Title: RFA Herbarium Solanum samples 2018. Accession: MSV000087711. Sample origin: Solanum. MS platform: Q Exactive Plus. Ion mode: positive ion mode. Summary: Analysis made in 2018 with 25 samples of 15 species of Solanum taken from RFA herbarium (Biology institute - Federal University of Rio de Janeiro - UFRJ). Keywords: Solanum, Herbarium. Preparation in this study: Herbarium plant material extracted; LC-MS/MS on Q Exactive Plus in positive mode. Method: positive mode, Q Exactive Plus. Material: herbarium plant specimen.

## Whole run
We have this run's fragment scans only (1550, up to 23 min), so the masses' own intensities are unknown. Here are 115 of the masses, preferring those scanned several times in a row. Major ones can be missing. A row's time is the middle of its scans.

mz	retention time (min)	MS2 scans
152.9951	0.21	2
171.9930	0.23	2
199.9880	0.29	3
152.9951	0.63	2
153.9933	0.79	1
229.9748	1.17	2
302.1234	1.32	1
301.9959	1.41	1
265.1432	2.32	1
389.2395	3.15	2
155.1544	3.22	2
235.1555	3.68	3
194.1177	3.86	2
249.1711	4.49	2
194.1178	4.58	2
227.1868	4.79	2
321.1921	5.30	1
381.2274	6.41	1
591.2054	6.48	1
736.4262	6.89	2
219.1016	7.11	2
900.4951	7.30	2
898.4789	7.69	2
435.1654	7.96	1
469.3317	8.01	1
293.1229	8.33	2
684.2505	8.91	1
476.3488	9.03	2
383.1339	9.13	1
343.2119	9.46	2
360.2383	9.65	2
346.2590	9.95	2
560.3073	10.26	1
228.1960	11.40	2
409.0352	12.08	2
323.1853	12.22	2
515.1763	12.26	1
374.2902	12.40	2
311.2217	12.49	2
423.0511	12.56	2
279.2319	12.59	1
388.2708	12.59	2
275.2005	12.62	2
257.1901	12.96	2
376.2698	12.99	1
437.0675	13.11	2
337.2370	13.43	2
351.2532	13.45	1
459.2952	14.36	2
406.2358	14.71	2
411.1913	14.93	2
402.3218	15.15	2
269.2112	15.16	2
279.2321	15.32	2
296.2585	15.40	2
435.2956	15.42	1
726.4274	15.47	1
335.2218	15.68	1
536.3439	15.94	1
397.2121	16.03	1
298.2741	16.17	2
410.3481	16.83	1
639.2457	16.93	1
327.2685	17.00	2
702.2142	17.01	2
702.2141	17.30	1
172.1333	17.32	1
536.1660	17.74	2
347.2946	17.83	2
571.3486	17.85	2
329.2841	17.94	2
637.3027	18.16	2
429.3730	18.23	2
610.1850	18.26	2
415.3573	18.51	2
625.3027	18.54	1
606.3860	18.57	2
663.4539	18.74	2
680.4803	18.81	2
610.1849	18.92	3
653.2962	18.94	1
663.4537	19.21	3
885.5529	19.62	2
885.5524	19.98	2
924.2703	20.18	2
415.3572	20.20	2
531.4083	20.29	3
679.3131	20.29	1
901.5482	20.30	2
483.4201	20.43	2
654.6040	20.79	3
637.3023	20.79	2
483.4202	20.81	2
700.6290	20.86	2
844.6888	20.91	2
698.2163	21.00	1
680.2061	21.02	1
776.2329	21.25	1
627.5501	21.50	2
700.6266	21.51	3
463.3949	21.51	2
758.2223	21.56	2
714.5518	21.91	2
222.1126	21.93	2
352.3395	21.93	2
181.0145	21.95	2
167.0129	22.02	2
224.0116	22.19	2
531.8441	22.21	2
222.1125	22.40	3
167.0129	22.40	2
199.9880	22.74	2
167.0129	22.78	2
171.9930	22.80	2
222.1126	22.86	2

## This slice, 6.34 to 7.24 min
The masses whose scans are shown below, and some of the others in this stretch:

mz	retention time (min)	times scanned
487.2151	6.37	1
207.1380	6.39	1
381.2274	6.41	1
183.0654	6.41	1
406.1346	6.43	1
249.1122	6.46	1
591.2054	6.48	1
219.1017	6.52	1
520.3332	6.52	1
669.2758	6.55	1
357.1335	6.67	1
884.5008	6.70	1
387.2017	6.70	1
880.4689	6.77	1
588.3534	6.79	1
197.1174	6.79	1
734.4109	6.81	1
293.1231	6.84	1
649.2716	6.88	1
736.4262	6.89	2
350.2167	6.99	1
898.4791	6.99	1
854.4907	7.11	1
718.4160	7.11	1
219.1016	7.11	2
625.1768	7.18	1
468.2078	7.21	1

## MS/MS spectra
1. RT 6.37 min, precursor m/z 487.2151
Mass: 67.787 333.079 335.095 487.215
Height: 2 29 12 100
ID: C21H36NaO11+; most likely C21H36O11 as [M+Na]+. No structure assigned. Likely class: Fatty Acyls.
Structure candidates for C21H36O11 [M+Na]+, most likely first: 0.08 C=CC(C)(CCC=C(C)CO)OC1OC(COC2OCC(O)C(O)C2O)C(O)C(O)C1O | 0.05 C=CC(C)(CCC=C(C)CO)OC1OC(COC2OCC(O)(CO)C2O)C(O)C(O)C1O | 0.87 none of these
Peaks: 333.079 = C11H18NaO10+ | 335.095 = C11H20NaO10+ | 487.215 = C21H36NaO11+ precursor

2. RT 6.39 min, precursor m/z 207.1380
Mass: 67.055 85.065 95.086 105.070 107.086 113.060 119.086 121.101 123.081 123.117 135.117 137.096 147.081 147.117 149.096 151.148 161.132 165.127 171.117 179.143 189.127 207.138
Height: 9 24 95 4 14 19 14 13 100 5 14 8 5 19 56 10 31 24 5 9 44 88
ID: Ion formula C13H19O2+; adduct and structure open.
Peaks: 67.055 = C5H7+ | 85.065 = C5H9O+ | 95.086 = C7H11+ | 105.070 = C8H9+ | 107.086 = C8H11+ | 113.060 = C6H9O2+ (loss of C7H10) | 119.086 = C9H11+ (loss of C4H8O2) | 121.101 = C9H13+ (loss of C4H6O2) | 123.081 = C8H11O+ (loss of C5H8O) | 123.117 = C9H15+ (loss of C4H4O2) | 135.117 = C10H15+ (loss of C3H4O2) | 137.096 = C9H13O+ (loss of C4H6O) | 147.081 = C10H11O+ (loss of C3H8O) | 147.117 = C11H15+ (loss of C2H4O2) | 149.096 = C10H13O+ (loss of C3H6O) | 151.148 = C11H19+ (loss of C2O2) | 161.132 = C12H17+ (loss of CH2O2) | 165.127 = C11H17O+ (loss of C2H2O) | 171.117 = C13H15+ (loss of 2 H2O) | 179.143 = C12H19O+ (loss of CO) | 189.127 = C13H17O+ (loss of H2O) | 207.138 = C13H19O2+ precursor

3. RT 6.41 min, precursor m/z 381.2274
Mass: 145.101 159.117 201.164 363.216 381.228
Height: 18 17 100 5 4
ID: Ion formula C21H33O6+; adduct and structure open. Likely class: Prenol lipids.
Peaks: 145.101 = C11H13+ | 159.117 = C12H15+ | 201.164 = C15H21+ | 363.216 = C21H31O5+ (loss of H2O) | 381.228 = C21H33O6+ precursor

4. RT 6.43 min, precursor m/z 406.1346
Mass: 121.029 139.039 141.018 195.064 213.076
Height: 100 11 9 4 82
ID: C16H24NO11+; most likely C16H20O11 as [M+NH4]+. No structure assigned. Likely class: Organooxygen compounds.
Peaks: 121.029 = C7H5O2+ | 139.039 = C7H7O3+ | 141.018 = C6H5O4+ | 195.064 = C10H11O4+ | 213.076 = C10H13O5+

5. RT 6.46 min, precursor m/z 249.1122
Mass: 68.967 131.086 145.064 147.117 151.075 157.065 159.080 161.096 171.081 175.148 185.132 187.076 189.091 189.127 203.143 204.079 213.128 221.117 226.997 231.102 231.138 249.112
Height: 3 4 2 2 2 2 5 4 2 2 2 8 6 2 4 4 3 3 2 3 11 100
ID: Best ion formula, uncertain: C14H17O4+.
Peaks: 131.086 = C10H11+ | 145.064 = C10H9O+ | 147.117 = C11H15+ | 151.075 = C9H11O2+ (loss of C5H6O2) | 157.065 = C11H9O+ (loss of C3H8O3) | 159.080 = C11H11O+ (loss of C3H6O3) | 161.096 = C11H13O+ (loss of C3H4O3) | 171.081 = C12H11O+ (loss of C2H6O3) | 187.076 = C12H11O2+ (loss of C2H6O2) | 189.091 = C12H13O2+ (loss of C2H4O2) | 204.079 = C12H12O3+• | 221.117 = C13H17O3+ (loss of CO) | 231.102 = C14H15O3+ (loss of H2O) | 249.112 = C14H17O4+ precursor

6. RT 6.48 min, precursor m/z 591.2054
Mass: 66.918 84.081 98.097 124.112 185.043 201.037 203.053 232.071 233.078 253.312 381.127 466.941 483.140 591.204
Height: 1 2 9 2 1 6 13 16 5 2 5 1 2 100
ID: By mass alone: 124.112 C8H14N+, 98.097 C6H12N+, 84.081 C5H10N+. No confident formula. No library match.

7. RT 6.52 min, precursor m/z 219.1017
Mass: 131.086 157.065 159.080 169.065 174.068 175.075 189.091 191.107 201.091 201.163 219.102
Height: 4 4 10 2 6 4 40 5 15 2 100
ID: Ion formula C13H15O3+; adduct and structure open.
Peaks: 131.086 = C10H11+ (loss of C3H4O3) | 157.065 = C11H9O+ (loss of C2H6O2) | 159.080 = C11H11O+ (loss of C2H4O2) | 169.065 = C12H9O+ | 174.068 = C11H10O2+• | 175.075 = C11H11O2+ (loss of C2H4O) | 189.091 = C12H13O2+ (loss of CH2O) | 191.107 = C12H15O2+ (loss of CO) | 201.091 = C13H13O2+ (loss of H2O) | 219.102 = C13H15O3+ precursor

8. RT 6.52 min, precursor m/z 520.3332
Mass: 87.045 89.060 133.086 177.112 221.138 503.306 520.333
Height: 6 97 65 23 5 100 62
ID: C22H46O12, [M+NH4]+: undecaethylene glycol or an isomer (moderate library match). OCCOCCOCCOCCOCCOCCOCCOCCOCCOCCOCCO.
Peaks: 87.045 = C4H7O2+ | 89.060 = C4H9O2+ | 133.086 = C6H13O3+ | 177.112 = C8H17O4+ | 221.138 = C10H21O5+ | 503.306 = C22H47O12+ (loss of NH3) | 520.333 = C22H50NO12+ precursor

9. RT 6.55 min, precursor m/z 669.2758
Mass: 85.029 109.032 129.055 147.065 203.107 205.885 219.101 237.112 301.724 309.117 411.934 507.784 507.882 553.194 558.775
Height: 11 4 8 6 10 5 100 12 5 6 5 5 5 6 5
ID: C32H45O15+; most likely C32H44O15 as [M+H]+. No structure assigned.
Peaks: 85.029 = C4H5O2+ | 129.055 = C6H9O3+ | 147.065 = C6H11O4+ | 203.107 = C13H15O2+ | 219.101 = C13H15O3+ | 237.112 = C13H17O4+ | 309.117 = C12H21O9+

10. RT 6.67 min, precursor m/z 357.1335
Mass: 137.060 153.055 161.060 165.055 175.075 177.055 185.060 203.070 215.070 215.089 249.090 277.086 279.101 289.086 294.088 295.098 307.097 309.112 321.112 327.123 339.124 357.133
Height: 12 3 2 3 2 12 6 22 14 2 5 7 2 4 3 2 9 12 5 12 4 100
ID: Ion formula C20H21O6+; adduct and structure open.
Structure candidates, most likely first: 0.17 Balanophonin, COc1cc(C2Oc3c(OC)cc(C=CC=O)cc3C2CO)ccc1O as [M+H]+ | 0.04 Erythro-Guaiacylglycerol-beta-coniferyl aldehyde ether, COc1cc(C(O)C(CO)Oc2ccc(C=CC=O)cc2OC)ccc1O as [M+H-H2O]+ | 0.03 Pluviatilol, COc1cc(C2OCC3C(c4ccc5c(c4)OCO5)OCC23)ccc1O as [M+H]+ | 0.76 none of these
Peaks: 137.060 = C8H9O2+ | 153.055 = C8H9O3+ | 161.060 = C10H9O2+ | 165.055 = C9H9O3+ | 175.075 = C11H11O2+ | 177.055 = C10H9O3+ | 185.060 = C12H9O2+ | 203.070 = C12H11O3+ | 215.070 = C13H11O3+ | 249.090 = C17H13O2+ | 277.086 = C18H13O3+ | 279.101 = C18H15O3+ (loss of C2H6O3) | 289.086 = C19H13O3+ | 294.088 = C18H14O4+• | 295.098 = C18H15O4+ (loss of C2H6O2) | 307.097 = C19H15O4+ | 309.112 = C19H17O4+ (loss of CH4O2) | 321.112 = C20H17O4+ (loss of 2 H2O) | 327.123 = C19H19O5+ (loss of CH2O) | 339.124 = C20H19O5+ (loss of H2O) | 357.133 = C20H21O6+ precursor

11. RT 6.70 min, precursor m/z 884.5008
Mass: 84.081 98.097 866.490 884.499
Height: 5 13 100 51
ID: Ion formula C45H74NO16+; adduct and structure open. Likely class: Steroids and steroid derivatives.
Structure candidates for C45H73NO16 [M+H]+, most likely first: 0.12 CC1CCC2(NC1)OC1CC3C4CC=C5CC(OC6OC(CO)C(OC7C(O)OC(CO)C(O)C7O)C(O)C6OC6OC(C)C(O)C(O)C6O)CCC5(C)C4CCC3(C)C1C2C | 0.88 none of these
Peaks: 84.081 = C5H10N+ | 98.097 = C6H12N+ | 866.490 = C45H72NO15+ (loss of H2O) | 884.499 = C45H74NO16+ precursor

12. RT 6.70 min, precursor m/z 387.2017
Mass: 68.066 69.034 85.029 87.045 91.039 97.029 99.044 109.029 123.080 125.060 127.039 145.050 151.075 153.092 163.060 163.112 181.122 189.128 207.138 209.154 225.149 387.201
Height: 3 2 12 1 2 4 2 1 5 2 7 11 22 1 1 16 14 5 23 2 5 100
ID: Ion formula C19H31O8+; adduct and structure open.
Peaks: 69.034 = C4H5O+ | 85.029 = C4H5O2+ | 87.045 = C4H7O2+ | 91.039 = C3H7O3+ | 97.029 = C5H5O2+ | 99.044 = C5H7O2+ | 109.029 = C6H5O2+ | 123.080 = C8H11O+ | 125.060 = C7H9O2+ | 127.039 = C6H7O3+ | 145.050 = C6H9O4+ | 151.075 = C9H11O2+ | 153.092 = C9H13O2+ | 163.060 = C6H11O5+ | 163.112 = C11H15O+ | 181.122 = C11H17O2+ | 189.128 = C13H17O+ | 207.138 = C13H19O2+ | 209.154 = C13H21O2+ | 225.149 = C13H21O3+ | 387.201 = C19H31O8+ precursor

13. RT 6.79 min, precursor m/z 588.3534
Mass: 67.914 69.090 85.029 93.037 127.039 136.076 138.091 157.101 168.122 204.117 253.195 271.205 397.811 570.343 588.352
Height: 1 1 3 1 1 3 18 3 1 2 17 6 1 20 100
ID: Best ion formula, uncertain: C33H50NO8+.
Peaks: 85.029 = C4H5O2+ | 127.039 = C6H7O3+ | 136.076 = C8H10NO+ | 138.091 = C8H12NO+ | 157.101 = C12H13+ | 253.195 = C19H25+ | 271.205 = C19H27O+ | 570.343 = C33H48NO7+ (loss of H2O) | 588.352 = C33H50NO8+ precursor

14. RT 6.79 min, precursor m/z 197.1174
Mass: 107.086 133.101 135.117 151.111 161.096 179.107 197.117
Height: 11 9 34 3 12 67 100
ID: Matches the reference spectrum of Loliolide. Formula C11H16O3, ion [M+H]+, structure CC1(C)CC(O)CC2(C)OC(=O)C=C12.
Peaks: 107.086 = C8H11+ (loss of C3H6O3) | 133.101 = C10H13+ (loss of CH2O2 + H2O) | 135.117 = C10H15+ (loss of CH2O3) | 151.111 = C10H15O+ (loss of CH2O2) | 161.096 = C11H13O+ (loss of 2 H2O) | 179.107 = C11H15O2+ (loss of H2O) | 197.117 = C11H17O3+ precursor

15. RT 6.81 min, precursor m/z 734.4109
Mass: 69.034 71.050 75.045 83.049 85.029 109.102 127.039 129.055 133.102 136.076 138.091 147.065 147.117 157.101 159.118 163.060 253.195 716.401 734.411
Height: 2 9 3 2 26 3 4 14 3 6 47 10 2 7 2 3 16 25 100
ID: Best ion formula, uncertain: C39H60NO12+.
Peaks: 69.034 = C4H5O+ | 71.050 = C4H7O+ | 75.045 = C3H7O2+ | 83.049 = C5H7O+ | 85.029 = C4H5O2+ | 109.102 = C8H13+ | 127.039 = C6H7O3+ | 129.055 = C6H9O3+ | 133.102 = C10H13+ | 136.076 = C8H10NO+ | 138.091 = C8H12NO+ | 147.065 = C6H11O4+ | 147.117 = C11H15+ | 157.101 = C12H13+ | 159.118 = C12H15+ | 163.060 = C6H11O5+ | 253.195 = C19H25+ | 716.401 = C39H58NO11+ (loss of H2O) | 734.411 = C39H60NO12+ precursor

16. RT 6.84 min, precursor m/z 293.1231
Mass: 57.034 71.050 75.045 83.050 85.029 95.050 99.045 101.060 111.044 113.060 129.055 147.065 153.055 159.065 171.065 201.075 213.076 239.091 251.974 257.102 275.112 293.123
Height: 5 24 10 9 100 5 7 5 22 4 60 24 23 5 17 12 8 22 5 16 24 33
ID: Ion formula C12H21O8+; adduct and structure open.
Peaks: 57.034 = C3H5O+ | 71.050 = C4H7O+ | 75.045 = C3H7O2+ | 83.050 = C5H7O+ | 85.029 = C4H5O2+ | 95.050 = C6H7O+ | 99.045 = C5H7O2+ | 101.060 = C5H9O2+ | 111.044 = C6H7O2+ | 113.060 = C6H9O2+ | 129.055 = C6H9O3+ | 147.065 = C6H11O4+ | 153.055 = C8H9O3+ | 159.065 = C7H11O4+ | 171.065 = C8H11O4+ | 201.075 = C9H13O5+ (loss of C3H8O3) | 213.076 = C10H13O5+ | 239.091 = C12H15O5+ (loss of 3 H2O) | 257.102 = C12H17O6+ (loss of 2 H2O) | 275.112 = C12H19O7+ (loss of H2O) | 293.123 = C12H21O8+ precursor

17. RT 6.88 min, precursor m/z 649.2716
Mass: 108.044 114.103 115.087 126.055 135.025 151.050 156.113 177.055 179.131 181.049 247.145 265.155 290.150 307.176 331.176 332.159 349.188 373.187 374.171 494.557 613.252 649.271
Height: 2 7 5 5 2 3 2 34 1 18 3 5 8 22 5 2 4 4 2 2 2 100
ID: By mass alone: 156.113 C7H14N3O+, 126.055 C6H8NO2+, 115.087 C5H11N2O+, 114.103 C5H12N3+, 108.044 C6H6NO+. No confident formula. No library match.

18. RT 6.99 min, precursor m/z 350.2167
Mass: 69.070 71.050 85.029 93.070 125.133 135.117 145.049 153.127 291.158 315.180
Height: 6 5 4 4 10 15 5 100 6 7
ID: C16H32NO7+; most likely C16H28O7 as [M+NH4]+. No structure assigned.
Peaks: 69.070 = C5H9+ | 71.050 = C4H7O+ | 85.029 = C4H5O2+ | 93.070 = C7H9+ | 125.133 = C9H17+ | 135.117 = C10H15+ | 145.049 = C6H9O4+ | 153.127 = C10H17O+ | 315.180 = C16H27O6+ (loss of H2O + NH3)

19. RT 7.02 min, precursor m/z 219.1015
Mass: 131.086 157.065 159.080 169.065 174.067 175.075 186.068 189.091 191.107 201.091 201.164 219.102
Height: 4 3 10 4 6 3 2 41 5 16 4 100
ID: Ion formula C13H15O3+; adduct and structure open.
Peaks: 131.086 = C10H11+ (loss of C3H4O3) | 157.065 = C11H9O+ (loss of C2H6O2) | 159.080 = C11H11O+ (loss of C2H4O2) | 169.065 = C12H9O+ | 174.067 = C11H10O2+• | 175.075 = C11H11O2+ (loss of C2H4O) | 189.091 = C12H13O2+ (loss of CH2O) | 191.107 = C12H15O2+ (loss of CO) | 201.091 = C13H13O2+ (loss of H2O) | 219.102 = C13H15O3+ precursor

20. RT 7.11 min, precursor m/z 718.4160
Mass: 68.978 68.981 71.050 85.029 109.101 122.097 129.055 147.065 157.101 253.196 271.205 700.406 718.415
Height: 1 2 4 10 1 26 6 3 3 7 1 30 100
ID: Precursor loses H2O to 700.406. By mass alone: 157.101 C12H13+, 129.055 C6H9O3+, 122.097 C8H12N+. No confident formula. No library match.

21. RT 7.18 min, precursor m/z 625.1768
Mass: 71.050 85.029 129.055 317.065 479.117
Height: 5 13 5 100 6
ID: Ion formula C28H33O16+; adduct and structure open. Likely class: Flavonoids.
Peaks: 71.050 = C4H7O+ | 85.029 = C4H5O2+ | 129.055 = C6H9O3+ | 317.065 = C16H13O7+

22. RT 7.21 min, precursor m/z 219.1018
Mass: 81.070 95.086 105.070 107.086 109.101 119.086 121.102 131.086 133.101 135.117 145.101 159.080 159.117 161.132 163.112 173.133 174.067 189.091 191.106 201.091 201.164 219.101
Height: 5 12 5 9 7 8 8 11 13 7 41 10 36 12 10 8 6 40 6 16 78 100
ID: Ion formula C13H15O3+; adduct and structure open.
Peaks: 81.070 = C6H9+ | 95.086 = C7H11+ | 105.070 = C8H9+ | 107.086 = C8H11+ | 119.086 = C9H11+ | 121.102 = C9H13+ (loss of C4H2O3) | 131.086 = C10H11+ (loss of C3H4O3) | 133.101 = C10H13+ (loss of C3H2O3) | 135.117 = C10H15+ (loss of C3O3) | 145.101 = C11H13+ (loss of C2H2O3) | 159.080 = C11H11O+ (loss of C2H4O2) | 163.112 = C11H15O+ (loss of C2O2) | 189.091 = C12H13O2+ (loss of CH2O) | 191.106 = C12H15O2+ (loss of CO) | 201.091 = C13H13O2+ (loss of H2O) | 219.101 = C13H15O3+ precursor

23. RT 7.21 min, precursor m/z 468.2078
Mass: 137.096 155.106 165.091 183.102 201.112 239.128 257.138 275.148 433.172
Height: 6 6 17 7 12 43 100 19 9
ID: C19H34NO12+; most likely C19H30O12 as [M+NH4]+. No structure assigned. Likely class: Fatty Acyls.
Peaks: 137.096 = C9H13O+ | 155.106 = C9H15O2+ | 165.091 = C10H13O2+ | 183.102 = C10H15O3+ | 201.112 = C10H17O4+ | 239.128 = C13H19O4+ | 257.138 = C13H21O5+ | 275.148 = C13H23O6+

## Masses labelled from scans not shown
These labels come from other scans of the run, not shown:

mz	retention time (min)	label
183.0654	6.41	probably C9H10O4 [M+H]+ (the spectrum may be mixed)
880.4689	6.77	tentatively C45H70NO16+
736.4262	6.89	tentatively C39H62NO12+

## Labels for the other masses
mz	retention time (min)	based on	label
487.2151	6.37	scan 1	probably C21H36O11 [M+Na]+
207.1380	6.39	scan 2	C13H19O2+
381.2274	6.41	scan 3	C21H33O6+
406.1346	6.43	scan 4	probably C16H20O11 [M+NH4]+
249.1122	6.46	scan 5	tentatively C14H17O4+
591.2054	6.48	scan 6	unknown
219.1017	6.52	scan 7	C13H15O3+
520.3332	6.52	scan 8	tentatively undecaethylene glycol or an isomer, C22H46O12 [M+NH4]+, usually a lab contaminant
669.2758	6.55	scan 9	probably C32H44O15 [M+H]+
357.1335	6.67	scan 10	C20H21O6+
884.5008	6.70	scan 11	C45H74NO16+
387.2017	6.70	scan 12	C19H31O8+
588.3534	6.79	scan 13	tentatively C33H50NO8+
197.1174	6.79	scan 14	putatively Loliolide, C11H16O3 [M+H]+
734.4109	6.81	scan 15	tentatively C39H60NO12+
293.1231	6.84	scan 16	C12H21O8+
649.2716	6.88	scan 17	unknown
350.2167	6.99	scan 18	probably C16H28O7 [M+NH4]+
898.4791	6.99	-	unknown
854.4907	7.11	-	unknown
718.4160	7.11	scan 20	unknown
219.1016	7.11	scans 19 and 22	C13H15O3+
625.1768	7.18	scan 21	C28H33O16+
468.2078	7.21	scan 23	probably C19H30O12 [M+NH4]+